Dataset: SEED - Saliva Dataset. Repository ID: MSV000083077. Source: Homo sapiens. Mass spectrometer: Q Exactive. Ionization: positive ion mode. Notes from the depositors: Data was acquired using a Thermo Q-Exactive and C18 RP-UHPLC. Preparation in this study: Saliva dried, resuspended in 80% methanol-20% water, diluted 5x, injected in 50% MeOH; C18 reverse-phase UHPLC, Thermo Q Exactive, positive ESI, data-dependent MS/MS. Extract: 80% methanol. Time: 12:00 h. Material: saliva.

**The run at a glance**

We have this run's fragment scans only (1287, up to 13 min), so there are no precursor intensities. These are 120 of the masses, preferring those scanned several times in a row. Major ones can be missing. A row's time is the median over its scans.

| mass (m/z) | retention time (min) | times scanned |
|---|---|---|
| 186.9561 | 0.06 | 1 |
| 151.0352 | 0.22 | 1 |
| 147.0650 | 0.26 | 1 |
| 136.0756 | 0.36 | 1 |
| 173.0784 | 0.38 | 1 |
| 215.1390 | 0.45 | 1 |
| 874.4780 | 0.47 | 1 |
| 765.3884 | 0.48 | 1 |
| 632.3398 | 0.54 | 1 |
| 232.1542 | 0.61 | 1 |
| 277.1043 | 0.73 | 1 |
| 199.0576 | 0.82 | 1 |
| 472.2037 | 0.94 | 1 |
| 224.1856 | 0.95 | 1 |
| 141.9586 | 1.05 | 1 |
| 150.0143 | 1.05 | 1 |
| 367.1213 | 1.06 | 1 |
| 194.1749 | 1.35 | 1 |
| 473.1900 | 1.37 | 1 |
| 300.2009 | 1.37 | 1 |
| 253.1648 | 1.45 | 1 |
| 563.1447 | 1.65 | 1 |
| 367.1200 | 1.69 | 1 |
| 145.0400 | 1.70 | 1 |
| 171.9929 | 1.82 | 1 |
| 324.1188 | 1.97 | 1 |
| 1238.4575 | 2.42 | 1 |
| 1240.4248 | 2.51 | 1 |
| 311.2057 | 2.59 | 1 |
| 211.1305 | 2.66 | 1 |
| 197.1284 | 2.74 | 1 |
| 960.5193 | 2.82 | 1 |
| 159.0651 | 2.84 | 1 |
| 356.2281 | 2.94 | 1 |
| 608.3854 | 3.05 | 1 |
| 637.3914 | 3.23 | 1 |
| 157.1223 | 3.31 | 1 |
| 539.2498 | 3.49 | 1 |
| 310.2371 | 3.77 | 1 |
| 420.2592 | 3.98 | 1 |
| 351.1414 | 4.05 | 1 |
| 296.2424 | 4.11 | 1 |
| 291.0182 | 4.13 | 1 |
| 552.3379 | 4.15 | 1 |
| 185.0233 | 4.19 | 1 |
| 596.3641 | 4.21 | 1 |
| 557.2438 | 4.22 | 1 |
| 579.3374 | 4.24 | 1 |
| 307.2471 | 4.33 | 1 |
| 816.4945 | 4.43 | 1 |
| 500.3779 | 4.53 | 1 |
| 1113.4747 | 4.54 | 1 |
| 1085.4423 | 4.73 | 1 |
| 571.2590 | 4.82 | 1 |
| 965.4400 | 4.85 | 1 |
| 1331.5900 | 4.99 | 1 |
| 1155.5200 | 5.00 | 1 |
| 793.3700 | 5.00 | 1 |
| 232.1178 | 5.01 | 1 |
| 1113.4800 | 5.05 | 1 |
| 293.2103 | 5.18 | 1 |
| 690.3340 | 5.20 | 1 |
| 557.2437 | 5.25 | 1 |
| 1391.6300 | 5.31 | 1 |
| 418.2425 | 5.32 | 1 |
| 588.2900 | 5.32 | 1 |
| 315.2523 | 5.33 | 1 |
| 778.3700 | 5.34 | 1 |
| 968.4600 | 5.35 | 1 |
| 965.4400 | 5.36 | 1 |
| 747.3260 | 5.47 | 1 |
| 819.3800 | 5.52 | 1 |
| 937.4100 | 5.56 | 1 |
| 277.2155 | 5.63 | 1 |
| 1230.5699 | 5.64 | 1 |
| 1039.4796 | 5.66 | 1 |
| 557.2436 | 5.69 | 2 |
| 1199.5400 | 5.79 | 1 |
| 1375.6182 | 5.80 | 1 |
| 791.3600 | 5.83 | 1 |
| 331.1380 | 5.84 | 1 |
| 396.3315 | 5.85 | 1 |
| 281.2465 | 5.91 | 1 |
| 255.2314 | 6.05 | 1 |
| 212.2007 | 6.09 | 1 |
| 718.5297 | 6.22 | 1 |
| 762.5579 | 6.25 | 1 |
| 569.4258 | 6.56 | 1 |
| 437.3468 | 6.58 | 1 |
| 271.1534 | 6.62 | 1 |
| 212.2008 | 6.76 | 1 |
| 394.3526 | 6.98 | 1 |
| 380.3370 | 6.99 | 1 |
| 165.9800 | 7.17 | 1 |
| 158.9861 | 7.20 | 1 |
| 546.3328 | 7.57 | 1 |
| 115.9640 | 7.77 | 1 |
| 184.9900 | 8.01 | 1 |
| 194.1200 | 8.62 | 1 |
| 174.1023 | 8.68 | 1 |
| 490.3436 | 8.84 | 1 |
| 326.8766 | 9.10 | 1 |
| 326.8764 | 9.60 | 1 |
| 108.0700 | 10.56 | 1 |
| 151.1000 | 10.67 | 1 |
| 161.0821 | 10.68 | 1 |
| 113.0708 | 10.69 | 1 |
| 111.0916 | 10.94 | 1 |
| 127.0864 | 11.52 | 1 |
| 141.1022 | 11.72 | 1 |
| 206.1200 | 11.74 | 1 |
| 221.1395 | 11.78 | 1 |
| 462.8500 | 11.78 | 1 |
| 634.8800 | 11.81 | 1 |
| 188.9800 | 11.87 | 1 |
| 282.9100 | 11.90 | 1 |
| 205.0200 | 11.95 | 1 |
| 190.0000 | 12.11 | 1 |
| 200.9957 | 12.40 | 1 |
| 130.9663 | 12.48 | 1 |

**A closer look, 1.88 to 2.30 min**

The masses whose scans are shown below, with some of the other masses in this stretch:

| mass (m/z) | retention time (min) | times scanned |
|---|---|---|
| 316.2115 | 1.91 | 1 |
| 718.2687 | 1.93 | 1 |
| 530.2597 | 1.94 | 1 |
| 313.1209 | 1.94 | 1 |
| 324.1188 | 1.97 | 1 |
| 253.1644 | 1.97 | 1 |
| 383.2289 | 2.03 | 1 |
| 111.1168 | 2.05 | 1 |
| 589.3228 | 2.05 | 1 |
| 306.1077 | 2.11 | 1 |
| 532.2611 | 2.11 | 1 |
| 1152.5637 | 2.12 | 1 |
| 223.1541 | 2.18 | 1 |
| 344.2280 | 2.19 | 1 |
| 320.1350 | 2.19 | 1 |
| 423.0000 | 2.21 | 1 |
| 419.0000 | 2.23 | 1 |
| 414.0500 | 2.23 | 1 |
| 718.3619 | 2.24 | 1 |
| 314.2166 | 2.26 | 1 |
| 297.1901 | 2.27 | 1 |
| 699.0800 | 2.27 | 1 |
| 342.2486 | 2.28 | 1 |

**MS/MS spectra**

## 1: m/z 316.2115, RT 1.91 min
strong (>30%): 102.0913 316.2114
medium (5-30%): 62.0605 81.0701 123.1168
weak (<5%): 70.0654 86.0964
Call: Ion C16H30NO5+, likely [M+H]+ of C16H29NO5; structure open. Estimated probability 0.97. Class: Fatty Acyls.
Annotated peaks:
m/z 62.0605 C2H8NO+
m/z 70.0654 C4H8N+
m/z 81.0701 C6H9+
m/z 86.0964 C5H12N+
m/z 102.0913 C5H12NO+
m/z 123.1168 C9H15+
m/z 316.2114 precursor
Candidates for C16H29NO5 [M+H]+, with the chance of each:
COC(=O)CCC(=O)OCCN1C(C)(C)CC(O)CC1(C)C 0.10
CC1(C)CC(OC(=O)CCCC(=O)O)CC(C)(C)N1CCO (in silico) 0.04
COC(=O)CCC(=O)OC1CC(C)(C)N(CCO)C(C)(C)C1 (in silico) 0.04
not listed 0.82

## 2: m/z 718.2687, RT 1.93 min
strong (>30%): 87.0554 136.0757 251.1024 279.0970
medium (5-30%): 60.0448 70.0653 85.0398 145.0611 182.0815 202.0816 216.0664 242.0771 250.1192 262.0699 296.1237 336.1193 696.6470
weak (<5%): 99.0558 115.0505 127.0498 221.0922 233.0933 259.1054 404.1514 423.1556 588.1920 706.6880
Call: By mass alone: 136.0757 C8H10NO+, 87.0554 C3H7N2O+, 85.0398 C3H5N2O+, 70.0653 C4H8N+, 60.0448 C2H6NO+. Commonly read as 136.0757 (tyrosine immonium), though other structures fit. No formula scored well. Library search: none.

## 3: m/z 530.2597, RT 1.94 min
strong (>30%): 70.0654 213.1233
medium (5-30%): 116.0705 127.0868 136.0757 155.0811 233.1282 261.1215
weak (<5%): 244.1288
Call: Ion C26H36N5O7+, likely [M+H]+ of C26H35N5O7; structure open. Estimated probability 0.99. Class: Polypeptides.
Annotated peaks:
m/z 70.0654 C4H8N+
m/z 116.0705 C5H10NO2+
m/z 127.0868 C6H11N2O+
m/z 136.0757 C8H10NO+
m/z 155.0811 C7H11N2O2+
m/z 213.1233 C10H17N2O3+
m/z 233.1282 C13H17N2O2+
m/z 244.1288 C10H18N3O4+
Candidates for C26H35N5O7 [M+H]+, with the chance of each:
NC(Cc1ccc(O)cc1)C(=O)N1CCCC1C(=O)NCC(=O)N1CCCC1C(=O)N1CCCC1C(=O)O (in silico) 0.15
O=C(NC(Cc1ccc(O)cc1)C(=O)NCC(=O)N1CCCC1C(=O)N1CCCC1C(=O)O)C1CCCN1 (in silico) 0.04
not listed 0.81

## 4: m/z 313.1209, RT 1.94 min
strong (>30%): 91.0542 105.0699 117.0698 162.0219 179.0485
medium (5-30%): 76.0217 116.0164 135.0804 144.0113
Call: Ion C14H21N2O4S+, likely [M+H]+ of C14H20N2O4S; structure open. Estimated probability 0.98. Class: Carboxylic acids and derivatives.
Annotated peaks:
m/z 76.0217 C2H6NS+
m/z 91.0542 C7H7+
m/z 105.0699 C8H9+
m/z 116.0164 C4H6NOS+
m/z 117.0698 C9H9+
m/z 135.0804 C9H11O+
m/z 144.0113 C5H6NO2S+
m/z 162.0219 C5H8NO3S+

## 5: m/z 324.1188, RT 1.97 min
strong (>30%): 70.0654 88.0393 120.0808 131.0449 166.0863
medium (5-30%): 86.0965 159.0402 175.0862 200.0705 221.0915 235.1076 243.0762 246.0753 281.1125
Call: Ion C14H18N3O6+, likely [M+H]+ of C14H17N3O6; structure open. Estimated probability 1.00. Class: Carboxylic acids and derivatives.
Annotated peaks:
m/z 70.0654 C4H8N+
m/z 86.0965 C5H12N+
m/z 88.0393 C3H6NO2+
m/z 120.0808 C8H10N+
m/z 131.0449 C4H7N2O3+
m/z 159.0402 C5H7N2O4+
m/z 166.0863 C9H12NO2+
m/z 175.0862 C10H11N2O+
m/z 200.0705 C12H10NO2+
m/z 221.0915 C11H13N2O3+
m/z 235.1076 C12H15N2O3+ loss of C2H3NO3
m/z 243.0762 C13H11N2O3+
m/z 246.0753 C13H12NO4+ loss of CH6N2O2
m/z 281.1125 C13H17N2O5+ loss of HNCO
Candidates for C14H17N3O6 [M+H]+, with the chance of each:
NC(=O)NC(CC(=O)O)C(=O)NC(Cc1ccccc1)C(=O)O (in silico) 0.25
not listed 0.75

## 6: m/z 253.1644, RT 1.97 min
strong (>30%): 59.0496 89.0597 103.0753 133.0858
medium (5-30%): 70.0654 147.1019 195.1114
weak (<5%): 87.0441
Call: Neutral formula C11H24O6 ([M+H]+); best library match 2,5,8,11,14-Pentaoxahexadecan-16-ol, SMILES O(CCOCCOC)CCOCCOCCO. No standard was run, so an isomer is possible. Compound class: Organic oxygen compounds / Organooxygen compounds.
Annotated peaks:
m/z 59.0496 C3H7O+
m/z 87.0441 C4H7O2+
m/z 89.0597 C4H9O2+
m/z 103.0753 C5H11O2+ (*CCOCCOC)
m/z 133.0858 C6H13O3+
m/z 147.1019 C7H15O3+ (*CCOCCOCCOC)

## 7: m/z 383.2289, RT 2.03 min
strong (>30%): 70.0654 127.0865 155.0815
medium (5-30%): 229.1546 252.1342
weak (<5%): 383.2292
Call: Ion C18H31N4O5+, likely [M+H]+ of C18H30N4O5; structure open. Estimated probability 1.00. Class: Polypeptides.
Annotated peaks:
m/z 70.0654 C4H8N+
m/z 127.0865 C6H11N2O+
m/z 155.0815 C7H11N2O2+
m/z 229.1546 C11H21N2O3+
m/z 252.1342 C12H18N3O3+
m/z 383.2292 precursor
Candidates for C18H30N4O5 [M+H]+, with the chance of each:
CC(C)CC(NC(=O)C1CCCN1C(=O)C1CCCN1C(=O)CN)C(=O)O (in silico) 0.10
CCC(C)C(NC(=O)C1CCCN1C(=O)C1CCCN1C(=O)CN)C(=O)O (in silico) 0.06
not listed 0.84

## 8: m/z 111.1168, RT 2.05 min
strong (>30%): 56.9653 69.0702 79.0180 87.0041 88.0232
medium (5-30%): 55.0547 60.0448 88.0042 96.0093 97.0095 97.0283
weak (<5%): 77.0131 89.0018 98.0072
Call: Composition C8H15+; not identified further. Much of the strong signal is not assigned to this ion.

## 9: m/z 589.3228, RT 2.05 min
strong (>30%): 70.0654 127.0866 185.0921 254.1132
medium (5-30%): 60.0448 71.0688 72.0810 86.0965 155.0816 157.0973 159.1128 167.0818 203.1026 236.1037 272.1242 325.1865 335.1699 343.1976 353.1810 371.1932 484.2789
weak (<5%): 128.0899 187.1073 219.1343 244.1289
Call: By mass alone: 157.0973 C7H13N2O2+, 155.0816 C7H11N2O2+, 86.0965 C5H12N+, 72.0810 C4H10N+, 70.0654 C4H8N+, 60.0448 C2H6NO+. Commonly read as 86.0965 (leucine or isoleucine immonium), 70.0654 (proline immonium), though other structures fit. No formula scored well. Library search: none.

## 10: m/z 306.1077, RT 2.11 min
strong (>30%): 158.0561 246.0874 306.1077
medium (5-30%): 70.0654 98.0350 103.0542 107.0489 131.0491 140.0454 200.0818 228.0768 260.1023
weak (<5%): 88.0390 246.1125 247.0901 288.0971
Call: Ion C14H16N3O5+, likely [M+H]+ of C14H15N3O5; structure open. Estimated probability 0.95.
Annotated peaks:
m/z 70.0654 C4H8N+
m/z 88.0390 C3H6NO2+
m/z 98.0350 C3H4N3O+
m/z 103.0542 C8H7+
m/z 107.0489 C7H7O+
m/z 131.0491 C9H7O+
m/z 140.0454 C5H6N3O2+
m/z 158.0561 C5H8N3O3+
m/z 200.0818 C11H10N3O+
m/z 228.0768 C12H10N3O2+ loss of C2H6O3
m/z 246.0874 C12H12N3O3+ loss of C2H4O2
m/z 260.1023 C13H14N3O3+ loss of CH2O2
m/z 288.0971 C14H14N3O4+ loss of H2O
m/z 306.1077 precursor

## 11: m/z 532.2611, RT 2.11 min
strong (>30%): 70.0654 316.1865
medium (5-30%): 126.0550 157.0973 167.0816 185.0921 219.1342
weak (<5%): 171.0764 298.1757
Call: Ion C22H38N5O10+, likely [M+H]+ of C22H37N5O10; structure open. Estimated probability 0.99. Class: Polypeptides.
Annotated peaks:
m/z 70.0654 C4H8N+
m/z 126.0550 C6H8NO2+
m/z 157.0973 C7H13N2O2+
m/z 167.0816 C8H11N2O2+
m/z 171.0764 C7H11N2O3+
m/z 185.0921 C8H13N2O3+
m/z 219.1342 C9H19N2O4+
m/z 298.1757 C14H24N3O4+
m/z 316.1865 C14H26N3O5+

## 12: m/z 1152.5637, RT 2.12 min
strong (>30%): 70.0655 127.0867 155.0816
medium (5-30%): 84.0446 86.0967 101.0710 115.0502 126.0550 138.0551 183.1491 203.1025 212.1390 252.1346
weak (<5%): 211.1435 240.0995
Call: By mass alone: 155.0816 C7H11N2O2+, 138.0551 C7H8NO2+, 127.0867 C6H11N2O+, 126.0550 C6H8NO2+, 115.0502 C4H7N2O2+, 101.0710 C4H9N2O+, 86.0967 C5H12N+, 84.0446 C4H6NO+, 70.0655 C4H8N+. Commonly read as 70.0655 (proline immonium), though other structures fit. No formula scored well. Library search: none.

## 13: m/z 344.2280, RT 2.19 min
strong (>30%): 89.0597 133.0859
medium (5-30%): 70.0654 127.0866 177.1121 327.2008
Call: Composition C14H34NO8+; not identified further. Estimated probability 1.00. Class: Organooxygen compounds.
Annotated peaks:
m/z 89.0597 C4H9O2+
m/z 133.0859 C6H13O3+
m/z 177.1121 C8H17O4+
m/z 327.2008 C14H31O8+ loss of NH3

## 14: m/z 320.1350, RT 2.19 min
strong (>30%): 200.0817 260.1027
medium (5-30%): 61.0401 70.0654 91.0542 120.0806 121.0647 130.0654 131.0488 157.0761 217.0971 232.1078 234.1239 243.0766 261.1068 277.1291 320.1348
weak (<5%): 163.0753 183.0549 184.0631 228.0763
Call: Best ion formula, uncertain: C14H18N5O4+. Estimated probability 0.51.
Annotated peaks:
m/z 70.0654 C4H8N+
m/z 91.0542 C7H7+
m/z 120.0806 C8H10N+
m/z 121.0647 C8H9O+
m/z 130.0654 C9H8N+
m/z 131.0488 C9H7O+
m/z 157.0761 C10H9N2+
m/z 163.0753 C10H11O2+
m/z 183.0549 C11H7N2O+
m/z 200.0817 C11H10N3O+
m/z 217.0971 C12H13N2O2+
m/z 228.0763 C12H10N3O2+ loss of C2H8N2O2
m/z 232.1078 C12H14N3O2+ loss of C2H4N2O2
m/z 234.1239 C12H16N3O2+ loss of C2H2N2O2
m/z 243.0766 C13H11N2O3+ loss of CH7N3O
m/z 260.1027 C13H14N3O3+ loss of CH4N2O
m/z 277.1291 C13H17N4O3+ loss of HNCO
m/z 320.1348 precursor

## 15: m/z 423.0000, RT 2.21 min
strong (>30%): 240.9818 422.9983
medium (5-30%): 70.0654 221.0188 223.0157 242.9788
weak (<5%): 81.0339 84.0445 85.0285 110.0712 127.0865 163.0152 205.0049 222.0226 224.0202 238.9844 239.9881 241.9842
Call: By mass alone: 110.0712 C5H8N3+, 85.0285 C4H5O2+, 84.0445 C4H6NO+, 81.0339 C5H5O+, 70.0654 C4H8N+. Commonly read as 70.0654 (proline immonium), though other structures fit. No formula scored well. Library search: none.

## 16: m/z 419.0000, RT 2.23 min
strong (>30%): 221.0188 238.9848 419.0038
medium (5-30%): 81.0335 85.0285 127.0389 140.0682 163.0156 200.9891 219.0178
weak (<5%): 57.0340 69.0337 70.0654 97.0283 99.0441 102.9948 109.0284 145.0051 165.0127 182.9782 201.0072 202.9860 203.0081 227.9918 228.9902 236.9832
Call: By mass alone: 85.0285 C4H5O2+, 81.0335 C5H5O+, 70.0654 C4H8N+, 57.0340 C3H5O+. No formula scored well. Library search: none.

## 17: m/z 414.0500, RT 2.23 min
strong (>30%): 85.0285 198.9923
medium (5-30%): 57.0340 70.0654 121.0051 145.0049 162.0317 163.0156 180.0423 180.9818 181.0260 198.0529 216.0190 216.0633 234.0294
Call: Composition C12H23Cl3NO8+; not identified further. Estimated probability 1.00. Class: Organooxygen compounds.
Annotated peaks:
m/z 57.0340 C3H5O+
m/z 85.0285 C4H5O2+
m/z 121.0051 C4H6ClO2+
m/z 145.0049 C6H6ClO2+
m/z 162.0317 C6H9ClNO2+
m/z 163.0156 C6H8ClO3+
m/z 180.0423 C6H11ClNO3+
m/z 180.9818 C6H7Cl2O2+
m/z 181.0260 C6H10ClO4+
m/z 198.0529 C6H13ClNO4+
m/z 198.9923 C6H9Cl2O3+
m/z 216.0190 C6H12Cl2NO3+
m/z 216.0633 C6H15ClNO5+
m/z 234.0294 C6H14Cl2NO4+

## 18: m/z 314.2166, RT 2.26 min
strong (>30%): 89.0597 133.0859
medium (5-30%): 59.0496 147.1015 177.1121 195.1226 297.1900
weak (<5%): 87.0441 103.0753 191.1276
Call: Ion C13H32NO7+, likely [M+NH4]+ of C13H28O7; structure open. Estimated probability 1.00. Class: Organooxygen compounds.
Annotated peaks:
m/z 59.0496 C3H7O+
m/z 87.0441 C4H7O2+
m/z 89.0597 C4H9O2+
m/z 103.0753 C5H11O2+
m/z 133.0859 C6H13O3+
m/z 147.1015 C7H15O3+
m/z 195.1226 C8H19O5+
m/z 297.1900 C13H29O7+ loss of NH3

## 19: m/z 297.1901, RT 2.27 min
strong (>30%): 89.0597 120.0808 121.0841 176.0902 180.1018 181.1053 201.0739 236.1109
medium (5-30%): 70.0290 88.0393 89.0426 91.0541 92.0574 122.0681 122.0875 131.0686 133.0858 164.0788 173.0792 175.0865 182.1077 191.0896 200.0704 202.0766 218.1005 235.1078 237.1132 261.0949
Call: Appears at about the same time as scan 18, and together they fit one molecule, C13H28O7, as [M+NH4]+ there and [M+H]+ here. From this scan alone: By mass alone: 91.0541 C7H7+, 89.0597 C4H9O2+, 88.0393 C3H6NO2+, 70.0290 C3H4NO+. Commonly read as 89.0597 (polyethylene glycol unit), though other structures fit. No formula scored well. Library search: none.

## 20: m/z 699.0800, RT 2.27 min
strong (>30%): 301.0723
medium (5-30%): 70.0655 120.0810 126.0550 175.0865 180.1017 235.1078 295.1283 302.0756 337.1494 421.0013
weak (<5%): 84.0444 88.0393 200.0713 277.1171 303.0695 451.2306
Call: By mass alone: 126.0550 C6H8NO2+, 120.0810 C8H10N+, 70.0655 C4H8N+. Commonly read as 120.0810 (phenylalanine immonium), 70.0655 (proline immonium), though other structures fit. No formula scored well. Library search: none.

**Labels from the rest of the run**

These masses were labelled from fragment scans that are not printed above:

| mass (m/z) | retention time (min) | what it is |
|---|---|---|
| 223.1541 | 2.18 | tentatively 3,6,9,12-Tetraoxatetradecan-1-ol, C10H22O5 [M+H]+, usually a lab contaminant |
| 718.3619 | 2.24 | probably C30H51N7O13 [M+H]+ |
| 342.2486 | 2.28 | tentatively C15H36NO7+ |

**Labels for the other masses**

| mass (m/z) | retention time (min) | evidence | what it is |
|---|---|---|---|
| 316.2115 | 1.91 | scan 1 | probably C16H29NO5 [M+H]+ |
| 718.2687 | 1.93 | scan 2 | not assigned |
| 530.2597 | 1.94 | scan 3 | probably C26H35N5O7 [M+H]+ |
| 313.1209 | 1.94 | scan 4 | probably C14H20N2O4S [M+H]+ |
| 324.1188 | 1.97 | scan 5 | probably C14H17N3O6 [M+H]+ |
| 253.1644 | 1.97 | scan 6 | putatively 2,5,8,11,14-Pentaoxahexadecan-16-ol, C11H24O6 [M+H]+, usually a lab contaminant |
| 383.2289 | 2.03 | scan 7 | probably C18H30N4O5 [M+H]+ |
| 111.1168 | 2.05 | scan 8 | probably C8H15+ (the spectrum may be mixed) |
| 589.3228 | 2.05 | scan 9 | not assigned |
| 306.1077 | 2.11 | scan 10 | probably C14H15N3O5 [M+H]+ |
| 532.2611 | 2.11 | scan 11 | probably C22H37N5O10 [M+H]+ |
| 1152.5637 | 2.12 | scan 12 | not assigned |
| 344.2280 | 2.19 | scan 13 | C14H34NO8+ |
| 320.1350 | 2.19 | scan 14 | tentatively C14H18N5O4+ |
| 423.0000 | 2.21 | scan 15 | not assigned |
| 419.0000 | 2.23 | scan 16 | not assigned |
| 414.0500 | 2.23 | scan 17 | C12H23Cl3NO8+ |
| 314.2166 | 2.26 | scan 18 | probably C13H28O7 [M+NH4]+ |
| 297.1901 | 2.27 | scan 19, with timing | probably [M+H]+ of the molecule that gives 314.2166 (C13H28O7) |
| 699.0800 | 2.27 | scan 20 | not assigned |

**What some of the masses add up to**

- At 2.26 min, 2 masses probably come from one molecule, C13H28O7: 314.2166 [M+NH4]+ and 297.1901 [M+H]+.